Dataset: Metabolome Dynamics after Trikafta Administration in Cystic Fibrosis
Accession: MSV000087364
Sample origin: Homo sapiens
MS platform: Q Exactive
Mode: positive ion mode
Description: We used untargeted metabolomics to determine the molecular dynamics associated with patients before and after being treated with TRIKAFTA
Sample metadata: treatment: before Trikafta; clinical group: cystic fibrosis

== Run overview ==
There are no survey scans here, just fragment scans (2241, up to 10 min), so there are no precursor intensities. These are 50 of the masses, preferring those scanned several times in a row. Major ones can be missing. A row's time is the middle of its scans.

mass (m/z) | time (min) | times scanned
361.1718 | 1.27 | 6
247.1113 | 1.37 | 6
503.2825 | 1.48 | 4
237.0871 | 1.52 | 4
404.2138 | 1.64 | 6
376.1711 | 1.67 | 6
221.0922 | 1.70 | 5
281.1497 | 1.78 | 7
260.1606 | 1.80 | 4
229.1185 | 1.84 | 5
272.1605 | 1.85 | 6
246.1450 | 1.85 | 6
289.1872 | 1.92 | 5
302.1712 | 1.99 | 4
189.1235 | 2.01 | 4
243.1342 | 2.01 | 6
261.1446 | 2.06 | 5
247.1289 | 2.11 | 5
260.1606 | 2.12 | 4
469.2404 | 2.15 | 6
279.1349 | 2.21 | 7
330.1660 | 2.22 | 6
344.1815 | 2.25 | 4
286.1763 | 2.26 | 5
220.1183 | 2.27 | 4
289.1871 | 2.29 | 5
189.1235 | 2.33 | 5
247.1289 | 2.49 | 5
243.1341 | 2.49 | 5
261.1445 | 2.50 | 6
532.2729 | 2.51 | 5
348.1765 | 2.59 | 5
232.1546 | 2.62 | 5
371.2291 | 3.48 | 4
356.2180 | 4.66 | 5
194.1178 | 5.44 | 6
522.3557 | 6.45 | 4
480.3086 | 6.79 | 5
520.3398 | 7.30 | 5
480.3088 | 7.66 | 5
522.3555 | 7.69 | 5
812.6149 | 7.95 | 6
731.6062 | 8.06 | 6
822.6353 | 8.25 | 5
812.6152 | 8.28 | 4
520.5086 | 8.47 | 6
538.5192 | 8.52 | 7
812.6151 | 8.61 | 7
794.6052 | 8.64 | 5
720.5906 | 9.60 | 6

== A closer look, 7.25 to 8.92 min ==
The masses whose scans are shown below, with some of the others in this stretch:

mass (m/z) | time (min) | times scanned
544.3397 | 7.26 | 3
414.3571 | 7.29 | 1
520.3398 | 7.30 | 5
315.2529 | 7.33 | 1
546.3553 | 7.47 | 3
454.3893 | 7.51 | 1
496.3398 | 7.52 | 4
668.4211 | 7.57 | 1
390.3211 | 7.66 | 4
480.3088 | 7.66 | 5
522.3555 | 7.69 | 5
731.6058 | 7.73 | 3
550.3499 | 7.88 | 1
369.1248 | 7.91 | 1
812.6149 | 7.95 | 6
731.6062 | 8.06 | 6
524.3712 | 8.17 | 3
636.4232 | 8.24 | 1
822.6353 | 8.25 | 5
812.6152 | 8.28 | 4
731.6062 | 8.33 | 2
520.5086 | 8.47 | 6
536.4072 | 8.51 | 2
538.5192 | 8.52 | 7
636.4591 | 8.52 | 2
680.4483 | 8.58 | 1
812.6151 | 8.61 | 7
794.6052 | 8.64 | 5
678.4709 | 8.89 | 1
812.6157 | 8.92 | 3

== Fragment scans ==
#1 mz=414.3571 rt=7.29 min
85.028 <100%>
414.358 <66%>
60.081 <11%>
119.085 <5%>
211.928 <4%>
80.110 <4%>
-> Ion formula C24H48NO4+; adduct and structure open. Class: Fatty Acyls.
Annotated peaks:
  60.081 C3H10N+
  85.028 C4H5O2+
  119.085 C9H11+
  414.358 C24H48NO4+ precursor

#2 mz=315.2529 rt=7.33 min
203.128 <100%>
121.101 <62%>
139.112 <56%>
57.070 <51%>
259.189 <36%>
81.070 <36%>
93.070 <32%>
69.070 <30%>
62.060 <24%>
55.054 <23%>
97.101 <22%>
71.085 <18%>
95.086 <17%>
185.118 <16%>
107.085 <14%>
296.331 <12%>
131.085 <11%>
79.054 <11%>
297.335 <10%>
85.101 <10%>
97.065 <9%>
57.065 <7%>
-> Ion C18H35O4+, likely [M+H]+ of C18H34O4; structure open. Class: Fatty Acyls.
Candidates for C18H34O4 [M+H]+, with the chance of each:
  10-(2-ethylhexoxy)-10-oxodecanoic acid, CCCCC(CC)COC(=O)CCCCCCCCC(=O)O, p=13%
  Dibutyl sebacate, CCCCOC(=O)CCCCCCCCC(=O)OCCCC, p=10%
  10-octoxy-10-oxodecanoic acid, CCCCCCCCOC(=O)CCCCCCCCC(=O)O, p=5%
  something else, p=72%
Annotated peaks:
  55.054 C4H7+
  57.070 C4H9+
  69.070 C5H9+
  71.085 C5H11+
  79.054 C6H7+
  81.070 C6H9+
  85.101 C6H13+
  93.070 C7H9+
  95.086 C7H11+
  97.065 C6H9O+
  97.101 C7H13+
  107.085 C8H11+
  121.101 C9H13+
  131.085 C10H11+
  139.112 C9H15O+
  185.118 C10H17O3+
  203.128 C10H19O4+
  259.189 C14H27O4+ (C4H8 lost)

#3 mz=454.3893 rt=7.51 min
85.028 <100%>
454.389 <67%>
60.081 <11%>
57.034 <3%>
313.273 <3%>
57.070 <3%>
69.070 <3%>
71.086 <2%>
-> Ion formula C27H52NO4+; adduct and structure open. Class: Fatty Acyls.
Annotated peaks:
  60.081 C3H10N+
  85.028 C4H5O2+
  454.389 C27H52NO4+ precursor

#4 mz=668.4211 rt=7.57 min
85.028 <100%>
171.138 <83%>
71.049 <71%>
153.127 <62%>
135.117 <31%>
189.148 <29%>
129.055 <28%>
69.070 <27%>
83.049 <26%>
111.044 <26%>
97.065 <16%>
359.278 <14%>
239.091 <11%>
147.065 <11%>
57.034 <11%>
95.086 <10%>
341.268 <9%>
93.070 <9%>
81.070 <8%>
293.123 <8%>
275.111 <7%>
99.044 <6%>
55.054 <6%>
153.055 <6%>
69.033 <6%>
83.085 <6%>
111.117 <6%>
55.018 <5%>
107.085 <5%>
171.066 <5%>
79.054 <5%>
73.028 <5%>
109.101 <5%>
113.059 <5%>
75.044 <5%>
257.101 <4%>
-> Ion C32H62NO13+, likely [M+NH4]+ of C32H58O13; structure open.
Candidates for C32H58O13 [M+NH4]+, with the chance of each:
  Rha-Rha-C10-C10, CCCCCCCC(CC(=O)O)OC(=O)CC(CCCCCCC)OC1OC(C)C(O)C(O)C1OC1OC(C)C(O)C(O)C1O, p=33%
  CCCCCCCC(CC(=O)O)OC(=O)CC(CCCCCCC)OC1OC(C)C(O)C(OC2OC(C)C(O)C(O)C2O)C1O, p=6%
  something else, p=61%
Annotated peaks:
  55.018 C3H3O+
  55.054 C4H7+
  57.034 C3H5O+
  69.033 C4H5O+
  69.070 C5H9+
  71.049 C4H7O+
  73.028 C3H5O2+
  75.044 C3H7O2+
  79.054 C6H7+
  81.070 C6H9+
  83.049 C5H7O+
  83.085 C6H11+
  85.028 C4H5O2+
  93.070 C7H9+
  95.086 C7H11+
  97.065 C6H9O+
  99.044 C5H7O2+
  107.085 C8H11+
  109.101 C8H13+
  111.044 C6H7O2+
  111.117 C8H15+
  113.059 C6H9O2+
  129.055 C6H9O3+
  135.117 C10H15+
  147.065 C6H11O4+
  153.055 C8H9O3+
  153.127 C10H17O+
  171.066 C8H11O4+
  171.138 C10H19O2+
  189.148 C10H21O3+
  239.091 C12H15O5+
  257.101 C12H17O6+
  275.111 C12H19O7+
  293.123 C12H21O8+
  341.268 C20H37O4+
  359.278 C20H39O5+

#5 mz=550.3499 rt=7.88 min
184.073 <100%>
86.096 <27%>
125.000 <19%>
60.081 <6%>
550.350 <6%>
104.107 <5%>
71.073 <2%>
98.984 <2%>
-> Ion formula C27H53NO8P+; adduct and structure open. Class: Glycerophospholipids.
Annotated peaks:
  60.081 C3H10N+
  86.096 C5H12N+
  104.107 C5H14NO+
  125.000 C2H6O4P+
  184.073 C5H15NO4P+
  550.350 C27H53NO8P+ precursor

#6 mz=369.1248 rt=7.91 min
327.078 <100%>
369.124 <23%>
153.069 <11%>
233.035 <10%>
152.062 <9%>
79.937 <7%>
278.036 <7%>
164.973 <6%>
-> Ion C21H22O4P+, likely [M+H]+ of C21H21O4P; structure open. Class: Organic phosphoric acids and derivatives.
Candidates for C21H21O4P [M+H]+, with the chance of each:
  diphenyl (4-propan-2-ylphenyl) phosphate, CC(C)c1ccc(OP(=O)(Oc2ccccc2)Oc2ccccc2)cc1, p=11%
  2-Isopropylphenyl diphenyl phosphate, CC(C)c1ccccc1OP(=O)(Oc1ccccc1)Oc1ccccc1, p=6%
  something else, p=83%
Annotated peaks:
  153.069 C12H9+
  233.035 C12H10O3P+
  327.078 C18H16O4P+ (C3H6 lost)
  369.124 C21H22O4P+ precursor

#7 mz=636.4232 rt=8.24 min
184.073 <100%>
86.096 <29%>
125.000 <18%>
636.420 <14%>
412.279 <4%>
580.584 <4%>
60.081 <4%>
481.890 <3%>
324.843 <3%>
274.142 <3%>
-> Ion formula C32H63NO9P+; adduct and structure open. Class: Glycerophospholipids.
Annotated peaks:
  86.096 C5H12N+
  125.000 C2H6O4P+
  184.073 C5H15NO4P+
  636.420 C32H63NO9P+ precursor

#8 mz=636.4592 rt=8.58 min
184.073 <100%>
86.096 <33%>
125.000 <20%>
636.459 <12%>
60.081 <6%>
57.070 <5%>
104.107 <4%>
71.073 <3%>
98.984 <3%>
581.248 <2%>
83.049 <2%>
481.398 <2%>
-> Fragments are those of a phosphatidylcholine. Mass fits PC 25:0, C33H66NO8P, as [M+H]+. Only the total of carbons and double bonds is known.
Annotated peaks:
  57.070 C4H9+
  60.081 C3H10N+
  86.096 C5H12N+
  125.000 C2H6O4P+
  184.073 C5H15NO4P+
  636.459 C33H67NO8P+ precursor

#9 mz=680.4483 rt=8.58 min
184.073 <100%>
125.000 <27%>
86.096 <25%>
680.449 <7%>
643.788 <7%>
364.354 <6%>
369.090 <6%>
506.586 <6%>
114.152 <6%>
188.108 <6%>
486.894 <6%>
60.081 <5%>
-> Ion formula C34H67NO10P+; adduct and structure open. Class: Glycerophospholipids.
Annotated peaks:
  60.081 C3H10N+
  86.096 C5H12N+
  125.000 C2H6O4P+
  184.073 C5H15NO4P+
  188.108 C12H14NO+
  680.449 C34H67NO10P+ precursor

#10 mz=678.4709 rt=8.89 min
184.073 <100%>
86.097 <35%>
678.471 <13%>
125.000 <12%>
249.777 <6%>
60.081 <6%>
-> Ion formula C35H69NO9P+; adduct and structure open. Class: Glycerophospholipids.
Annotated peaks:
  60.081 C3H10N+
  86.097 C5H12N+
  125.000 C2H6O4P+
  184.073 C5H15NO4P+
  678.471 C35H69NO9P+ precursor

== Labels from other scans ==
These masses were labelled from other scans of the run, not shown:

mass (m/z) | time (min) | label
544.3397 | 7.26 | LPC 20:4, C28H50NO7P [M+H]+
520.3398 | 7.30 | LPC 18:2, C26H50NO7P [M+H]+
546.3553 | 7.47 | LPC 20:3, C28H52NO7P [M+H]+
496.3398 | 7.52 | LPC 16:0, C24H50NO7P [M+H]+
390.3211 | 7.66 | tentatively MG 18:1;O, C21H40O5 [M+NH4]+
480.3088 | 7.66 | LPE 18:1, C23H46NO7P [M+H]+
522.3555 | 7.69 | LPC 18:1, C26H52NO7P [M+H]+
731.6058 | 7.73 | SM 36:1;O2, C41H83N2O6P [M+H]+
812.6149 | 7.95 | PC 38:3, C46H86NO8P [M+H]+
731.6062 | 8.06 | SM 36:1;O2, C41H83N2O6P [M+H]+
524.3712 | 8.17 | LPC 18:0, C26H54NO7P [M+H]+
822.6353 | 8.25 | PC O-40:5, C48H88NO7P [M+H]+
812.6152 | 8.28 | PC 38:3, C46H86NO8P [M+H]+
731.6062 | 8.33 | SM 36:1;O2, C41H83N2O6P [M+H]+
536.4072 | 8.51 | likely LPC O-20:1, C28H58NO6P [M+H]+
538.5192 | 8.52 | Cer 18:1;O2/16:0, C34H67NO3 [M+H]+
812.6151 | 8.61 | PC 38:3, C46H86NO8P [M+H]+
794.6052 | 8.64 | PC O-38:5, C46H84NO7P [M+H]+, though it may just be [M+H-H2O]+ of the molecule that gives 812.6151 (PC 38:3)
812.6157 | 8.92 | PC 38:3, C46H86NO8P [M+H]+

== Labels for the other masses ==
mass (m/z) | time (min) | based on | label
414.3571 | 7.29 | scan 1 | C24H48NO4+
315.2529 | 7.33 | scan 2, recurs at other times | probably C18H34O4 [M+H]+ (perhaps background, or a peak's tail)
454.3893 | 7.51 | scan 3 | C27H52NO4+
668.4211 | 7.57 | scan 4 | probably C32H58O13 [M+NH4]+
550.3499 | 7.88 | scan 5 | C27H53NO8P+
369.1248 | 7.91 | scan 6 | probably C21H21O4P [M+H]+
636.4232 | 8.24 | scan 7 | C32H63NO9P+
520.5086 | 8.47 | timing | probably [M+H-H2O]+ of the molecule that gives 538.5192 (Cer 18:1;O2/16:0)
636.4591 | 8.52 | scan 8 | PC 25:0, C33H66NO8P [M+H]+
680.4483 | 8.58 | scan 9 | C34H67NO10P+
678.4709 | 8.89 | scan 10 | C35H69NO9P+

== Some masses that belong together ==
- At 8.52 min, 2 masses probably come from one molecule, Cer 18:1;O2/16:0 (C34H67NO3): 538.5192 [M+H]+ and 520.5086 [M+H-H2O]+.